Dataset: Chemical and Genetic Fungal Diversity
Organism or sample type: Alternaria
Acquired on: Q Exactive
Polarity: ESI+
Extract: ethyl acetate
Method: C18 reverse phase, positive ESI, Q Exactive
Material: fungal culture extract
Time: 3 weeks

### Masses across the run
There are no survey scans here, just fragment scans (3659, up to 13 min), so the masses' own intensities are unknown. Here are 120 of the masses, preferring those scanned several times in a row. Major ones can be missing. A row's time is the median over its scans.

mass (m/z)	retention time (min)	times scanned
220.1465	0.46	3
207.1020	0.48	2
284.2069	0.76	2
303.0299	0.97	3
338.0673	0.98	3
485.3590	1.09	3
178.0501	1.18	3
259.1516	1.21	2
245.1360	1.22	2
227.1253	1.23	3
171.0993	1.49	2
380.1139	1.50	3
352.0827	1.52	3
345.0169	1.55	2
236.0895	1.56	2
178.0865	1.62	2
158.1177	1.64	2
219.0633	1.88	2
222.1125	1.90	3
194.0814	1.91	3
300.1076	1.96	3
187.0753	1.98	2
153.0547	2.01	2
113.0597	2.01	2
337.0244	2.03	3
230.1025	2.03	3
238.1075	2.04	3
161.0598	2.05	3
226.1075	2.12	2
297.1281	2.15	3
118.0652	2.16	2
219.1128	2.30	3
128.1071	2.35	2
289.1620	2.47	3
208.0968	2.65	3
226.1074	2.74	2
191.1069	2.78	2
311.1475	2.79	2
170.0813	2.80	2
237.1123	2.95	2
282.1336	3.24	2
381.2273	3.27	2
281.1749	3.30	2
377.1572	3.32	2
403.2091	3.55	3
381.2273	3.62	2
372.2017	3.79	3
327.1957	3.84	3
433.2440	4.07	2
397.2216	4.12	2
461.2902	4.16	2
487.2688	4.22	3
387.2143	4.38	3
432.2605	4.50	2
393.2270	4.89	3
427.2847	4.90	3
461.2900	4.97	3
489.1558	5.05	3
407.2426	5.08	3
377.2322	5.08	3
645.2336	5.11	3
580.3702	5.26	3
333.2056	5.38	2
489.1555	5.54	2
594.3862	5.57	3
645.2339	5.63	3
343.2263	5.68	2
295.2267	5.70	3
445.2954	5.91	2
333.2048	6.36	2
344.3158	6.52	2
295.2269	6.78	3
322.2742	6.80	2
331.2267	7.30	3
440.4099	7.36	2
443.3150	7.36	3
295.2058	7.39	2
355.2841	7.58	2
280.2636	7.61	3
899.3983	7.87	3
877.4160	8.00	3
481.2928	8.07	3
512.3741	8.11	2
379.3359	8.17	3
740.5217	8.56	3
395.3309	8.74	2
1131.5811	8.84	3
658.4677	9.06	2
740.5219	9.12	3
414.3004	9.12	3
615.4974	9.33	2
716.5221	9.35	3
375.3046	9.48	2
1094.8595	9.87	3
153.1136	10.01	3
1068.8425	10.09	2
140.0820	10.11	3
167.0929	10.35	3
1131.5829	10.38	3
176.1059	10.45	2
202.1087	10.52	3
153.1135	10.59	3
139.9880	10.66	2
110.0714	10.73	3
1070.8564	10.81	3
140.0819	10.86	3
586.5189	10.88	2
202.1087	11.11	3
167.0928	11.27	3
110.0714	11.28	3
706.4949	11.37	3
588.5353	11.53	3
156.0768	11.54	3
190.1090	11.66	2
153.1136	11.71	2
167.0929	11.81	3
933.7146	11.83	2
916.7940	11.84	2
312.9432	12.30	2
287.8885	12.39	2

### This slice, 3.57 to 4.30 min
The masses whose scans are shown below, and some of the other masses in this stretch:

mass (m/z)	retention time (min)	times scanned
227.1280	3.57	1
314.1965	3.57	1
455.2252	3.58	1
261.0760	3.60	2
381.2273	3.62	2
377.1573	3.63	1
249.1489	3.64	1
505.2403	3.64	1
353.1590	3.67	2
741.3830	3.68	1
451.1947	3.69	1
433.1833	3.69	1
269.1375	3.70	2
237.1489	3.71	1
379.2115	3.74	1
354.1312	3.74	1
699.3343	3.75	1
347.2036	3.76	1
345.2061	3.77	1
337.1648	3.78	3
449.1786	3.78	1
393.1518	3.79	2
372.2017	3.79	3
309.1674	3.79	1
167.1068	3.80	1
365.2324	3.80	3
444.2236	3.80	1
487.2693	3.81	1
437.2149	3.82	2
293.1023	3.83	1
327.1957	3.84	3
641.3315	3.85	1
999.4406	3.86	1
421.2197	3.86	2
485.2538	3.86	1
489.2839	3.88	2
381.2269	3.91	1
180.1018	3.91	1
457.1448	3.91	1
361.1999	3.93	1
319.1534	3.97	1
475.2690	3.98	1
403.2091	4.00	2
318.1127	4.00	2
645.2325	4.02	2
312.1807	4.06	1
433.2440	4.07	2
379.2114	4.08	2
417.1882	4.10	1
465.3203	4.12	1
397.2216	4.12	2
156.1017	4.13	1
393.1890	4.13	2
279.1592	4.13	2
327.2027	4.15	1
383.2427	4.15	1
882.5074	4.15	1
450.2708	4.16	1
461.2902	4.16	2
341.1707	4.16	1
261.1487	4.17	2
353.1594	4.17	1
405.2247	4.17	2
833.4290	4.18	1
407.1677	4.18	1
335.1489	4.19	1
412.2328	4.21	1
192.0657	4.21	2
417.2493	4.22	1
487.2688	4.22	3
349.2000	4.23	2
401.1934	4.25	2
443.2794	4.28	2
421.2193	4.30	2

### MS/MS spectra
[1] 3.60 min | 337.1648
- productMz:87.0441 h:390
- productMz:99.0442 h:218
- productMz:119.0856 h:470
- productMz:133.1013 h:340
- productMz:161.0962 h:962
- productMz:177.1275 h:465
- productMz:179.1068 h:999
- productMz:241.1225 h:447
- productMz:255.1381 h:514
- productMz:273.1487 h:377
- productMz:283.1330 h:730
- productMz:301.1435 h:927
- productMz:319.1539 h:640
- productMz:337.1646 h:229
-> The ion is C18H25O6+. Confidence 0.97.
Peaks:
- 87.0441 C4H7O2+
- 99.0442 C5H7O2+
- 119.0856 C9H11+
- 133.1013 C10H13+
- 161.0962 C11H13O+
- 177.1275 C12H17O+
- 179.1068 C11H15O2+
- 241.1225 C16H17O2+
- 255.1381 C17H19O2+
- 273.1487 C17H21O3+ (loss of CH2O2 + H2O)
- 283.1330 C18H19O3+ (loss of 3 H2O)
- 301.1435 C18H21O4+ (loss of 2 H2O)
- 319.1539 C18H23O5+ (loss of H2O)
- 337.1646 precursor

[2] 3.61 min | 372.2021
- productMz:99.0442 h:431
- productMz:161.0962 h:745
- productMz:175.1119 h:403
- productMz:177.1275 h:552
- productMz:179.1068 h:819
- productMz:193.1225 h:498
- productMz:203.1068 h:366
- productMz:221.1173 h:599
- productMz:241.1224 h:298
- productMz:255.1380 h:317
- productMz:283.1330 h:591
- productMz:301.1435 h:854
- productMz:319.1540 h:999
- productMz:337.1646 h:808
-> Likely formula C18H26O7 ([M+NH4]+, ion C18H30NO7+). Confidence 0.99.
Peaks:
- 99.0442 C5H7O2+
- 161.0962 C11H13O+
- 175.1119 C12H15O+
- 177.1275 C12H17O+
- 179.1068 C11H15O2+
- 193.1225 C12H17O2+
- 203.1068 C13H15O2+
- 221.1173 C13H17O3+
- 241.1224 C16H17O2+
- 255.1380 C17H19O2+
- 283.1330 C18H19O3+
- 301.1435 C18H21O4+
- 319.1540 C18H23O5+ (loss of 2 H2O + NH3)
- 337.1646 C18H25O6+ (loss of H2O + NH3)

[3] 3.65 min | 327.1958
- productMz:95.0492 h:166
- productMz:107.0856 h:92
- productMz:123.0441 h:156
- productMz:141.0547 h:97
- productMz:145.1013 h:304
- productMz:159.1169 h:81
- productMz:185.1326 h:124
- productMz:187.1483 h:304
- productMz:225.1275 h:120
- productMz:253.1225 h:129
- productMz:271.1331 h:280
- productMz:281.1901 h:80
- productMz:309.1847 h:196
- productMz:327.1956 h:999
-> The ion is C21H27O3+. Confidence 1.00.
Peaks:
- 95.0492 C6H7O+
- 107.0856 C8H11+
- 123.0441 C7H7O2+
- 141.0547 C7H9O3+
- 145.1013 C11H13+
- 159.1169 C12H15+
- 185.1326 C14H17+
- 187.1483 C14H19+
- 225.1275 C16H17O+
- 253.1225 C17H17O2+ (loss of C4H10O)
- 271.1331 C17H19O3+ (loss of C4H8)
- 281.1901 C20H25O+ (loss of CH2O2)
- 309.1847 C21H25O2+ (loss of H2O)
- 327.1956 precursor

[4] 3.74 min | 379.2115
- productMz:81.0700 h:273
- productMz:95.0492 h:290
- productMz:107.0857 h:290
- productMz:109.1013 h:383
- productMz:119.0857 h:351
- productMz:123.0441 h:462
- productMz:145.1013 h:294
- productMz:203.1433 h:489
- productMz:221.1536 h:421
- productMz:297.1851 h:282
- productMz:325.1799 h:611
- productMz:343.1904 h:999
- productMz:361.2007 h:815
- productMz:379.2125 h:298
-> The ion is C21H31O6+. Confidence 1.00.
Peaks:
- 81.0700 C6H9+
- 95.0492 C6H7O+
- 107.0857 C8H11+
- 109.1013 C8H13+
- 119.0857 C9H11+
- 123.0441 C7H7O2+
- 145.1013 C11H13+
- 203.1433 C14H19O+
- 221.1536 C14H21O2+
- 297.1851 C20H25O2+
- 325.1799 C21H25O3+ (loss of 3 H2O)
- 343.1904 C21H27O4+ (loss of 2 H2O)
- 361.2007 C21H29O5+ (loss of H2O)
- 379.2125 precursor

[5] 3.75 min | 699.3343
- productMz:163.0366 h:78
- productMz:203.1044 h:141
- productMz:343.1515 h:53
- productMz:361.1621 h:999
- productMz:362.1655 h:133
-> Likely formula C18H26O6 ([2M+Na]+, ion C36H52NaO12+). This ion alone may not settle the call. Confidence 0.91.
Peaks:
- 163.0366 C7H8NaO3+
- 203.1044 C11H16NaO2+
- 343.1515 C18H24NaO5+
- 361.1621 C18H26NaO6+

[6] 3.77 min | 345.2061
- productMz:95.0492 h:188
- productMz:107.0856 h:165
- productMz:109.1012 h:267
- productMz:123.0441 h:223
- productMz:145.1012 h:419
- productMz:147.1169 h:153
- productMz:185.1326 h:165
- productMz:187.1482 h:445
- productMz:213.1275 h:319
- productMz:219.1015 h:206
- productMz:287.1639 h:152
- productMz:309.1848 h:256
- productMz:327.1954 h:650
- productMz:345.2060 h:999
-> The ion is best explained as C21H29O4+.
Peaks:
- 95.0492 C6H7O+
- 107.0856 C8H11+
- 109.1012 C8H13+
- 123.0441 C7H7O2+
- 145.1012 C11H13+
- 147.1169 C11H15+
- 185.1326 C14H17+
- 187.1482 C14H19+
- 213.1275 C15H17O+
- 219.1015 C13H15O3+
- 287.1639 C18H23O3+ (loss of C3H6O)
- 309.1848 C21H25O2+ (loss of 2 H2O)
- 327.1954 C21H27O3+ (loss of H2O)
- 345.2060 precursor

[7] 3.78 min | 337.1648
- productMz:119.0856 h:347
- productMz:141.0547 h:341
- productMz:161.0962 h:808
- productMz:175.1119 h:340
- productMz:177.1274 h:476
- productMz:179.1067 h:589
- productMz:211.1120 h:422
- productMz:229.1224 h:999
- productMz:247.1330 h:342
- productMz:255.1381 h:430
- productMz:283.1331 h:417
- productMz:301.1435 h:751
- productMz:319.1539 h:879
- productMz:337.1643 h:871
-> The ion is C18H25O6+. Confidence 1.00.
Peaks:
- 119.0856 C9H11+
- 141.0547 C7H9O3+
- 161.0962 C11H13O+
- 175.1119 C12H15O+
- 177.1274 C12H17O+
- 179.1067 C11H15O2+
- 211.1120 C15H15O+
- 229.1224 C15H17O2+
- 247.1330 C15H19O3+ (loss of C3H6O3)
- 255.1381 C17H19O2+
- 283.1331 C18H19O3+ (loss of 3 H2O)
- 301.1435 C18H21O4+ (loss of 2 H2O)
- 319.1539 C18H23O5+ (loss of H2O)
- 337.1643 precursor

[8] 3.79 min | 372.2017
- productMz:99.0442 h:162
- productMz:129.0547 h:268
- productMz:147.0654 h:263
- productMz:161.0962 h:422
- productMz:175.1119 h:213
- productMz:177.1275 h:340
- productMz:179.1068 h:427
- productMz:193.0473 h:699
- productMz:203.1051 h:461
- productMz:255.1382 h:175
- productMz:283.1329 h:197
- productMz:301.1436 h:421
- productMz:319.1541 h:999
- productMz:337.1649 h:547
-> Likely formula C18H26O7 ([M+NH4]+, ion C18H30NO7+). Confidence 0.96.
Peaks:
- 99.0442 C5H7O2+
- 129.0547 C6H9O3+
- 147.0654 C6H11O4+
- 161.0962 C11H13O+
- 175.1119 C12H15O+
- 177.1275 C12H17O+
- 179.1068 C11H15O2+
- 255.1382 C17H19O2+
- 283.1329 C18H19O3+
- 301.1436 C18H21O4+
- 319.1541 C18H23O5+ (loss of 2 H2O + NH3)
- 337.1649 C18H25O6+ (loss of H2O + NH3)

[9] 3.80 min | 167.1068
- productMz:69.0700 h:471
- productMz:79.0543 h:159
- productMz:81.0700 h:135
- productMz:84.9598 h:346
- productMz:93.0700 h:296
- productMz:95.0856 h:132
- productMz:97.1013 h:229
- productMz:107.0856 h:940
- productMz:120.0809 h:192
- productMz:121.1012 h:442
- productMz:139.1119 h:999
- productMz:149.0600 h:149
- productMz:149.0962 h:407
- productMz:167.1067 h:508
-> The ion is best explained as C10H15O2+.
Peaks:
- 69.0700 C5H9+ (loss of C5H6O2)
- 79.0543 C6H7+ (loss of C4H8O2)
- 81.0700 C6H9+ (loss of C4H6O2)
- 93.0700 C7H9+ (loss of C3H6O2)
- 95.0856 C7H11+ (loss of C3H4O2)
- 97.1013 C7H13+ (loss of C3H2O2)
- 107.0856 C8H11+ (loss of C2H4O2)
- 121.1012 C9H13+ (loss of CH2O2)
- 139.1119 C9H15O+ (loss of CO)
- 149.0962 C10H13O+ (loss of H2O)
- 167.1067 precursor

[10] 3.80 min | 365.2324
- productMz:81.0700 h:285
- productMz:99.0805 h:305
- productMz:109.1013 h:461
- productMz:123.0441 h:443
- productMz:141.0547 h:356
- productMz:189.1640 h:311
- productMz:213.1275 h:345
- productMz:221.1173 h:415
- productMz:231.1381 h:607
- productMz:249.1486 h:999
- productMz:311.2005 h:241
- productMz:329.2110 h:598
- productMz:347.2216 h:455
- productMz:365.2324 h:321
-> The ion is C21H33O5+. Confidence 1.00.
Peaks:
- 81.0700 C6H9+
- 99.0805 C6H11O+
- 109.1013 C8H13+
- 123.0441 C7H7O2+
- 141.0547 C7H9O3+
- 189.1640 C14H21+
- 221.1173 C13H17O3+
- 231.1381 C15H19O2+
- 249.1486 C15H21O3+
- 311.2005 C21H27O2+ (loss of 3 H2O)
- 329.2110 C21H29O3+ (loss of 2 H2O)
- 347.2216 C21H31O4+ (loss of H2O)
- 365.2324 precursor

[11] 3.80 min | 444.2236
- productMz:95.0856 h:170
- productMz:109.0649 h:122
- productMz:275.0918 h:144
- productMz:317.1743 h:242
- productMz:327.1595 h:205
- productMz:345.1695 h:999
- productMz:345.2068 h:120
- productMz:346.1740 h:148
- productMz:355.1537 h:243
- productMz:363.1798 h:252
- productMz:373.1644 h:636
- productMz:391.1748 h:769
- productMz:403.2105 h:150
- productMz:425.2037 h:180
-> Likely formula C21H30O9 ([M+NH4]+, ion C21H34NO9+). Confidence 0.95.
Peaks:
- 95.0856 C7H11+
- 109.0649 C7H9O+
- 317.1743 C19H25O4+
- 327.1595 C20H23O4+
- 345.1695 C20H25O5+
- 355.1537 C21H23O5+
- 363.1798 C20H27O6+
- 373.1644 C21H25O6+
- 391.1748 C21H27O7+ (loss of 2 H2O + NH3)
- 425.2037 C21H31NO8+•

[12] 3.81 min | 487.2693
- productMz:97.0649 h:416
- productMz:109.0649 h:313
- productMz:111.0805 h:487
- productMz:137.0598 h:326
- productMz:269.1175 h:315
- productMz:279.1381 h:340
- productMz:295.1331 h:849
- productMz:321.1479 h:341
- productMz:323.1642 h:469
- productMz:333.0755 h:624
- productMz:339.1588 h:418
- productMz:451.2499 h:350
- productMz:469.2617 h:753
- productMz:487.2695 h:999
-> The ion is C28H39O7+. Confidence 0.96.
Peaks:
- 97.0649 C6H9O+
- 109.0649 C7H9O+
- 111.0805 C7H11O+
- 137.0598 C8H9O2+
- 269.1175 C17H17O3+
- 279.1381 C19H19O2+
- 295.1331 C19H19O3+
- 323.1642 C21H23O3+
- 339.1588 C21H23O4+
- 487.2695 precursor

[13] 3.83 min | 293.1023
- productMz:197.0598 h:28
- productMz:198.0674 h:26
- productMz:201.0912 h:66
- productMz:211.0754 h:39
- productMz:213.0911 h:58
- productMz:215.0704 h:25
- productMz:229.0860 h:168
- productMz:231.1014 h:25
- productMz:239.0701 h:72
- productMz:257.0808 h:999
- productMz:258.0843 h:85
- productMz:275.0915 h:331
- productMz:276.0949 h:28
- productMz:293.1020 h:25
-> Level 3: C15H16O6 | [M+H]+ | Altenuene or isomer | C1(=O)OC2(C)CC(O)C(O)C=C2c2cc(OC)cc(O)c21.
Peaks:
- 201.0912 C13H13O2+ (loss of C2H4O4)
- 211.0754 C14H11O2+
- 213.0911 C14H13O2+ (loss of CH4O4)
- 229.0860 C14H13O3+ (loss of CH2O2 + H2O)
- 231.1014 C14H15O3+ (loss of CH2O3)
- 239.0701 C15H11O3+ (loss of 3 H2O)
- 257.0808 C15H13O4+ (loss of 2 H2O)
- 275.0915 C15H15O5+ (loss of H2O)
- 293.1020 precursor

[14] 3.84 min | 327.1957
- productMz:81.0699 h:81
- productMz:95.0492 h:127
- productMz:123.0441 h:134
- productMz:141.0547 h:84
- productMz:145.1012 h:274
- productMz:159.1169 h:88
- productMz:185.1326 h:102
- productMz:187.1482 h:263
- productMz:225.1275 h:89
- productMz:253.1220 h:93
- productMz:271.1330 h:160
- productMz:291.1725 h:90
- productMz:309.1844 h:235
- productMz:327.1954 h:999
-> The ion is C21H27O3+. Confidence 1.00.
Peaks:
- 81.0699 C6H9+
- 95.0492 C6H7O+
- 123.0441 C7H7O2+
- 141.0547 C7H9O3+
- 145.1012 C11H13+
- 159.1169 C12H15+
- 185.1326 C14H17+
- 187.1482 C14H19+
- 225.1275 C16H17O+
- 253.1220 C17H17O2+ (loss of C4H10O)
- 271.1330 C17H19O3+ (loss of C4H8)
- 309.1844 C21H25O2+ (loss of H2O)
- 327.1954 precursor

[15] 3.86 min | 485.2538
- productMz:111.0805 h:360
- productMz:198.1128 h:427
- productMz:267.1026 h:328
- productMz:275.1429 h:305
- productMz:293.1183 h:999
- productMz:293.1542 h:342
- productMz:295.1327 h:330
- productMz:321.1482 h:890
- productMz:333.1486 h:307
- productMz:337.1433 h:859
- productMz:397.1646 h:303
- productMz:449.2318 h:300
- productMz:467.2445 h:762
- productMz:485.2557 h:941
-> Likely formula C28H36O7 ([M+H]+, ion C28H37O7+). Confidence 0.97.
Peaks:
- 111.0805 C7H11O+
- 267.1026 C17H15O3+
- 275.1429 C20H19O+
- 293.1183 C19H17O3+
- 293.1542 C20H21O2+
- 295.1327 C19H19O3+
- 321.1482 C21H21O3+
- 337.1433 C21H21O4+
- 397.1646 C23H25O6+ (loss of C5H12O)
- 449.2318 C28H33O5+ (loss of 2 H2O)
- 467.2445 C28H35O6+ (loss of H2O)
- 485.2557 precursor

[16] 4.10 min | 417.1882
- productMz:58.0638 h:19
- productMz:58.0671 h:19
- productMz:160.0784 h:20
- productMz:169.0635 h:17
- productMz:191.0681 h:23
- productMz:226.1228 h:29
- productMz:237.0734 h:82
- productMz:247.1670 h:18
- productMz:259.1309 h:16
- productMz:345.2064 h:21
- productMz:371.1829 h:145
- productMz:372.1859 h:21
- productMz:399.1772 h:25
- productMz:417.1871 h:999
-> Likely formula C21H30O7 ([M+Na]+, ion C21H30NaO7+). Confidence 0.93.
Peaks:
- 191.0681 C9H12NaO3+
- 237.0734 C10H14NaO5+
- 247.1670 C14H24NaO2+
- 259.1309 C14H20NaO3+
- 371.1829 C20H28NaO5+ (loss of CH2O2)
- 399.1772 C21H28NaO6+ (loss of H2O)
- 417.1871 precursor

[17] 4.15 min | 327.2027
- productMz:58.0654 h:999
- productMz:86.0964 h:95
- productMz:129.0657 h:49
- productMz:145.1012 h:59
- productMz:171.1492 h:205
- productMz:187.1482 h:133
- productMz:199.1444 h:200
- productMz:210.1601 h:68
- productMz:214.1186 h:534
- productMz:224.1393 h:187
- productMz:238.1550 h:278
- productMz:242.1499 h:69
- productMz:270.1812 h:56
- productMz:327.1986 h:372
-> Likely formula C15H26N4O4 ([M+H]+, ion C15H27N4O4+). Confidence 0.99.
Peaks:
- 58.0654 C3H8N+
- 86.0964 C5H12N+
- 129.0657 C5H9N2O2+
- 145.1012 C11H13+
- 171.1492 C9H19N2O+
- 199.1444 C10H19N2O2+
- 210.1601 C11H20N3O+
- 214.1186 C9H16N3O3+
- 224.1393 C11H18N3O2+
- 238.1550 C12H20N3O2+ (loss of C3H7NO2)
- 242.1499 C11H20N3O3+ (loss of C4H7NO)
- 270.1812 C13H24N3O3+ (loss of C2H3NO)

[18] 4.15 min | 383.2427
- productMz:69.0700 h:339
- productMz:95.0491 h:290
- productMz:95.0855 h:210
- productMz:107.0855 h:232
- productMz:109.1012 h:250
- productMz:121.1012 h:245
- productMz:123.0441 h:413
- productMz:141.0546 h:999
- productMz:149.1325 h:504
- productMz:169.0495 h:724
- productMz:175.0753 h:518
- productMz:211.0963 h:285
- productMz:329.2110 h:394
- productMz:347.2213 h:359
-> The ion is C21H35O6+. Confidence 0.99.
Peaks:
- 69.0700 C5H9+
- 95.0491 C6H7O+
- 95.0855 C7H11+
- 107.0855 C8H11+
- 109.1012 C8H13+
- 121.1012 C9H13+
- 123.0441 C7H7O2+
- 141.0546 C7H9O3+
- 149.1325 C11H17+
- 169.0495 C8H9O4+
- 175.0753 C11H11O2+
- 211.0963 C11H15O4+
- 329.2110 C21H29O3+ (loss of 3 H2O)
- 347.2213 C21H31O4+ (loss of 2 H2O)

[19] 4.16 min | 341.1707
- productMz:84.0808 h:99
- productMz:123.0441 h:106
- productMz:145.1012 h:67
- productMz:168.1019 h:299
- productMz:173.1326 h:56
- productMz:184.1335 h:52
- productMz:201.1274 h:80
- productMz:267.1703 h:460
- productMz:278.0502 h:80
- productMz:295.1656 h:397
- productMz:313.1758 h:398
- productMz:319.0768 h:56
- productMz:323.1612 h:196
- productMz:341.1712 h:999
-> The ion is C16H25N2O6+. Confidence 0.99.
Peaks:
- 84.0808 C5H10N+
- 123.0441 C7H7O2+
- 145.1012 C11H13+
- 168.1019 C9H14NO2+
- 173.1326 C13H17+
- 184.1335 C10H18NO2+
- 201.1274 C14H17O+
- 267.1703 C14H23N2O3+ (loss of C2H2O3)
- 295.1656 C15H23N2O4+ (loss of CH2O2)
- 313.1758 C15H25N2O5+ (loss of CO)
- 323.1612 C16H23N2O5+ (loss of H2O)
- 341.1712 precursor

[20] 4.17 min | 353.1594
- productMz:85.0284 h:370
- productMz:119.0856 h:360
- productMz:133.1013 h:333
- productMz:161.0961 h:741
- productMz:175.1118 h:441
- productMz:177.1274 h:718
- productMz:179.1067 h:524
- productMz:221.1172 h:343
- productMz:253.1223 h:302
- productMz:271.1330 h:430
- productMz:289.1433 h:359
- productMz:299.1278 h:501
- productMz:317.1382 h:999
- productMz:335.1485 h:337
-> Likely formula C18H24O7 ([M+H]+, ion C18H25O7+). Confidence 0.82.
Peaks:
- 85.0284 C4H5O2+
- 119.0856 C9H11+
- 133.1013 C10H13+
- 161.0961 C11H13O+
- 175.1118 C12H15O+
- 177.1274 C12H17O+
- 179.1067 C11H15O2+
- 221.1172 C13H17O3+
- 253.1223 C17H17O2+
- 271.1330 C17H19O3+
- 289.1433 C17H21O4+ (loss of CH2O2 + H2O)
- 299.1278 C18H19O4+ (loss of 3 H2O)
- 317.1382 C18H21O5+ (loss of 2 H2O)
- 335.1485 C18H23O6+ (loss of H2O)

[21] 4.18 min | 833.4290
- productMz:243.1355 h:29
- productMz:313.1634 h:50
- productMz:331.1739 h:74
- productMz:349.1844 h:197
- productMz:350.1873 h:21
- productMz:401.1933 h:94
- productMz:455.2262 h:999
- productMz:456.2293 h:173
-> Tentative composition C42H66NaO15+. Confidence 0.51.
Peaks:
- 313.1634 C14H26NaO6+
- 331.1739 C14H28NaO7+
- 349.1844 C14H30NaO8+
- 401.1933 C21H30NaO6+

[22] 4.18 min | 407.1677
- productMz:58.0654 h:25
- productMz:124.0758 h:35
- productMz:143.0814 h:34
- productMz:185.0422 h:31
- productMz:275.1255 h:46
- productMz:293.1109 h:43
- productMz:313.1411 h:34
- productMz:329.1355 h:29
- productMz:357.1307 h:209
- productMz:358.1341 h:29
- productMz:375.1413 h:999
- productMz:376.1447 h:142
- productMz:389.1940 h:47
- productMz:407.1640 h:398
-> Likely formula C19H28O8 ([M+Na]+, ion C19H28NaO8+). Confidence 0.98.
Peaks:
- 275.1255 C14H20NaO4+
- 375.1413 C18H24NaO7+ (loss of CH4O)
- 407.1640 precursor

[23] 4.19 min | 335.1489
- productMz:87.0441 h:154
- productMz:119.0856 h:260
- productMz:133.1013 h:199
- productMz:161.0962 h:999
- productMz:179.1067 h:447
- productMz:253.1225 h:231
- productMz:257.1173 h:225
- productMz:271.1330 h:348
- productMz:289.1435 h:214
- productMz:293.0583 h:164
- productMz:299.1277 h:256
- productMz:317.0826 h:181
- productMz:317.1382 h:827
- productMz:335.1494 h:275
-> Elutes with scan 20, and the two masses fit one molecule, C18H24O7, as [M+H]+ there and [M+H-H2O]+ here. The ion is then C18H23O6+.
Peaks:
- 87.0441 C4H7O2+
- 119.0856 C9H11+
- 133.1013 C10H13+
- 161.0962 C11H13O+
- 179.1067 C11H15O2+
- 253.1225 C17H17O2+
- 257.1173 C16H17O3+ (loss of C2H6O3)
- 271.1330 C17H19O3+ (loss of CH2O2 + H2O)
- 289.1435 C17H21O4+ (loss of CH2O2)
- 299.1277 C18H19O4+ (loss of 2 H2O)
- 317.1382 C18H21O5+ (loss of H2O)
- 335.1494 precursor

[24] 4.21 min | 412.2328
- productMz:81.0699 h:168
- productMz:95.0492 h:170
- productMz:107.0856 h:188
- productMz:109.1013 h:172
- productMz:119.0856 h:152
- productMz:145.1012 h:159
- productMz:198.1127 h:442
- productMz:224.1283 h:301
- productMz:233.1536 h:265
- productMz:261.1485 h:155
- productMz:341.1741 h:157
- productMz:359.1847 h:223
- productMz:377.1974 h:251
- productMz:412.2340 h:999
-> The ion is C21H34NO7+. Confidence 0.96.
Peaks:
- 81.0699 C6H9+
- 95.0492 C6H7O+
- 107.0856 C8H11+
- 109.1013 C8H13+
- 119.0856 C9H11+
- 145.1012 C11H13+
- 198.1127 C10H16NO3+
- 224.1283 C12H18NO3+
- 233.1536 C15H21O2+
- 261.1485 C16H21O3+
- 341.1741 C21H25O4+
- 359.1847 C21H27O5+ (loss of 2 H2O + NH3)
- 377.1974 C21H29O6+ (loss of H2O + NH3)
- 412.2340 precursor

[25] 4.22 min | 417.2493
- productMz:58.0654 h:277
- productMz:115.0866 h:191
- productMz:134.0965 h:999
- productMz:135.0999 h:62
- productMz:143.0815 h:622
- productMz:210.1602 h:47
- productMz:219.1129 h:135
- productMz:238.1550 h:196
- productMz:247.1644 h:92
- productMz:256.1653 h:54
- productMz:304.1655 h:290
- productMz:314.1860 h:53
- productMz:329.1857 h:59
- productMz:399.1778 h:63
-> Likely formula C22H32N4O4 ([M+H]+, ion C22H33N4O4+). Confidence 1.00.
Peaks:
- 58.0654 C3H8N+
- 115.0866 C5H11N2O+
- 134.0965 C9H12N+
- 143.0815 C6H11N2O2+
- 210.1602 C11H20N3O+
- 219.1129 C12H15N2O2+
- 238.1550 C12H20N3O2+
- 256.1653 C12H22N3O3+
- 304.1655 C16H22N3O3+
- 314.1860 C18H24N3O2+
- 329.1857 C19H25N2O3+ (loss of C3H8N2O)
Candidates for C22H32N4O4 [M+H]+, with the chance of each:
- 0.14 CC(C)CC1N=C(O)C(C)N(C)C(=O)CN=C(O)C(Cc2ccccc2)N(C)C1=O
- 0.03 CC(C)CC1NC(=O)C(Cc2ccccc2)N(C)C(=O)CNC(=O)C(C)N(C)C1=O (in silico)
- 0.83 not listed

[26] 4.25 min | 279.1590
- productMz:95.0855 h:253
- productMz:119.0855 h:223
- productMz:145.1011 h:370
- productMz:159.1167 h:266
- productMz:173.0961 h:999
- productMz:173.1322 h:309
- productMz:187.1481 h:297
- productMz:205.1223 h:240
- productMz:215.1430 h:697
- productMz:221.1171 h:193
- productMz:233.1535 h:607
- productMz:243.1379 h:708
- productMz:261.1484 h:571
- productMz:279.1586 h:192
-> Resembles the [M+H]+ spectrum of Damsin (C=C1C(=O)OC2C1CCC(C)C1CCC(=O)C12C, m/z 249.1485); the precursor differs by +CH2O. (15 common, 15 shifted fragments) So [M+H]+ of C16H22O4. The scaffold is a hypothesis.
Peaks:
- 95.0855 C7H11+
- 119.0855 C9H11+
- 145.1011 C11H13+
- 159.1167 C12H15+
- 173.0961 C12H13O+
- 187.1481 C14H19+ (loss of C2H4O4)
- 205.1223 C13H17O2+ (loss of C3H6O2)
- 215.1430 C15H19O+ (loss of CH2O2 + H2O)
- 221.1171 C13H17O3+ (loss of C3H6O)
- 233.1535 C15H21O2+ (loss of CH2O2)
- 243.1379 C16H19O2+ (loss of 2 H2O)
- 261.1484 C16H21O3+ (loss of H2O)
- 279.1586 precursor

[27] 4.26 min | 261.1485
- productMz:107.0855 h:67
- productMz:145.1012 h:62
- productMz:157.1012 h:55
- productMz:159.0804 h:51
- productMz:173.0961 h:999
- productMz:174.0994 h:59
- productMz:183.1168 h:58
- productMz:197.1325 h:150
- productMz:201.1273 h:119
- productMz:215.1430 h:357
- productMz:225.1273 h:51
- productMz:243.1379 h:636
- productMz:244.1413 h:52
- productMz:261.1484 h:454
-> Appears at about the same time as scan 26, and together they fit one molecule, C16H22O4, as [M+H]+ there and [M+H-H2O]+ here. The ion is then C16H21O3+.
Peaks:
- 107.0855 C8H11+
- 145.1012 C11H13+
- 157.1012 C12H13+
- 159.0804 C11H11O+
- 173.0961 C12H13O+ (loss of C4H8O2)
- 183.1168 C14H15+ (loss of C2H6O3)
- 197.1325 C15H17+ (loss of CH2O2 + H2O)
- 201.1273 C14H17O+ (loss of C2H4O2)
- 215.1430 C15H19O+ (loss of CH2O2)
- 225.1273 C16H17O+ (loss of 2 H2O)
- 243.1379 C16H19O2+ (loss of H2O)
- 261.1484 precursor

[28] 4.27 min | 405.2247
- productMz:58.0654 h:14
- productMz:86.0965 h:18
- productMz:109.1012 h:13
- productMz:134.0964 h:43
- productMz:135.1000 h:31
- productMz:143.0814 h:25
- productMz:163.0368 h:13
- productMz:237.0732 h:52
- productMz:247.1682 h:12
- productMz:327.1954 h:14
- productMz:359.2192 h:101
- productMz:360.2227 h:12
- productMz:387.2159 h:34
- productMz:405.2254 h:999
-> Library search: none. Ranked ion formulas (unconfirmed): C19H29N6O4+, score 0.21. Losses from the precursor: CH2O2 to 359.2192. By mass alone: 143.0814 C6H11N2O2+, 134.0964 C9H12N+, 109.1012 C8H13+, 86.0965 C5H12N+, 58.0654 C3H8N+.

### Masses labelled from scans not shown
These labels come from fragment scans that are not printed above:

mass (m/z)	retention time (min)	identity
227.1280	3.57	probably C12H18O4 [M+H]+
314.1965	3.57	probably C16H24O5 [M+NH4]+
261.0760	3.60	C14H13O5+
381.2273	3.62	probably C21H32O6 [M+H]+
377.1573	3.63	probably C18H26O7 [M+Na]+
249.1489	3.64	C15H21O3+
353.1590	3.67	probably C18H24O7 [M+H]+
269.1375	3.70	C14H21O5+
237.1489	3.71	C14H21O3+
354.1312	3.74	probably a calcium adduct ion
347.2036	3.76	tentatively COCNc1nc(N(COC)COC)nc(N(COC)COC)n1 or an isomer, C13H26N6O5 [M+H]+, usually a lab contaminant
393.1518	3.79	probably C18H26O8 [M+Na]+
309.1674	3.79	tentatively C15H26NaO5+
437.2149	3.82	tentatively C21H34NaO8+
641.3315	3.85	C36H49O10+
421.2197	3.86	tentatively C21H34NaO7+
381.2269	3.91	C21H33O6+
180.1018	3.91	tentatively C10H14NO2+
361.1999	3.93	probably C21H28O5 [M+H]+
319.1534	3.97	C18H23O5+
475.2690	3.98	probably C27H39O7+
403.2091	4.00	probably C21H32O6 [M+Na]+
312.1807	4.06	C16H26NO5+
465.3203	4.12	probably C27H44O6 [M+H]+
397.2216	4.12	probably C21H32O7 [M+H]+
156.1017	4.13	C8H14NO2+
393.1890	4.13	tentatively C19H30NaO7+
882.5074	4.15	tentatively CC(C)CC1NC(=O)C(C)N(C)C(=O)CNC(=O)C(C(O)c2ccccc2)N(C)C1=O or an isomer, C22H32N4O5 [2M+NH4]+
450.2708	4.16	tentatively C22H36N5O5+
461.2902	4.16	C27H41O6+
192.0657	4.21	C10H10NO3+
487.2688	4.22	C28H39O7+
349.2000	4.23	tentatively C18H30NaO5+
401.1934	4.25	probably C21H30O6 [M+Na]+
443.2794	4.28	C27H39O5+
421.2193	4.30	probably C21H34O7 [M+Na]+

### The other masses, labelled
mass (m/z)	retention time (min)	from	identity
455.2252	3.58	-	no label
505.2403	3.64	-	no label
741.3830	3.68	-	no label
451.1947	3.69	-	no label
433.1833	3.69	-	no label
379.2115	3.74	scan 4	C21H31O6+
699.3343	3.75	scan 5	probably C18H26O6 [2M+Na]+
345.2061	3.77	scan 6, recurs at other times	C21H29O4+ (perhaps background, or a peak's tail)
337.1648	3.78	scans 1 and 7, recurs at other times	C18H25O6+ (perhaps background, or a peak's tail)
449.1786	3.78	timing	probably [M+Na]+ of the molecule that gives 444.2236 (C21H30O9)
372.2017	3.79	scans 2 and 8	probably C18H26O7 [M+NH4]+
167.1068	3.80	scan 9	C10H15O2+
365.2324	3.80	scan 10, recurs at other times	C21H33O5+ (perhaps background, or a peak's tail)
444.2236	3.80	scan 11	probably C21H30O9 [M+NH4]+
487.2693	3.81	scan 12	C28H39O7+
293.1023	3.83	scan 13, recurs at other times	tentatively Altenuene or an isomer, C15H16O6 [M+H]+ (perhaps background, or a peak's tail)
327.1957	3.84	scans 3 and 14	C21H27O3+
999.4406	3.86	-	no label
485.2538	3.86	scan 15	probably C28H36O7 [M+H]+
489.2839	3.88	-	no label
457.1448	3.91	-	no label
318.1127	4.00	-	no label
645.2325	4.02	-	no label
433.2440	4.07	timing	probably [M+H]+ of the molecule that gives 882.5074 (C22H32N4O5)
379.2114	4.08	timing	probably [M+H-H2O]+ of the molecule that gives 397.2216 (C21H32O7)
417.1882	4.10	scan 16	probably C21H30O7 [M+Na]+
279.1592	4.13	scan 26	probably C16H22O4 [M+H]+
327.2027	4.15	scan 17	probably C15H26N4O4 [M+H]+
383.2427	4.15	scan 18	C21H35O6+
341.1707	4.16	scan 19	C16H25N2O6+
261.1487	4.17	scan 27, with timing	probably [M+H-H2O]+ of the molecule that gives 279.1592 (C16H22O4)
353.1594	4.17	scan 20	probably C18H24O7 [M+H]+
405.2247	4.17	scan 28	no label
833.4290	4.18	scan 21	tentatively C42H66NaO15+
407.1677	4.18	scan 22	probably C19H28O8 [M+Na]+
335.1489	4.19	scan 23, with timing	probably [M+H-H2O]+ of the molecule that gives 353.1594 (C18H24O7)
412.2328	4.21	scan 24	C21H34NO7+
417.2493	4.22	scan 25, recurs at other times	probably C22H32N4O4 [M+H]+ (perhaps background, or a peak's tail)

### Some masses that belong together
- At 3.80 min, 2 masses probably come from one molecule, C21H30O9: 444.2236 [M+NH4]+ and 449.1786 [M+Na]+.
- At 4.12 min, 2 masses probably come from one molecule, C21H32O7: 397.2216 [M+H]+ and 379.2114 [M+H-H2O]+.
- At 4.13 min, 2 masses probably come from one molecule, C16H22O4: 279.1592 [M+H]+ and 261.1487 [M+H-H2O]+.
- At 4.15 min, 2 masses probably come from one molecule, tentatively CC(C)CC1NC(=O)C(C)N(C)C(=O)CNC(=O)C(C(O)c2ccccc2)N(C)C1=O or an isomer (C22H32N4O5): 882.5074 [2M+NH4]+ and 433.2440 [M+H]+.
- At 4.17 min, 2 masses probably come from one molecule, C18H24O7: 353.1594 [M+H]+ and 335.1489 [M+H-H2O]+.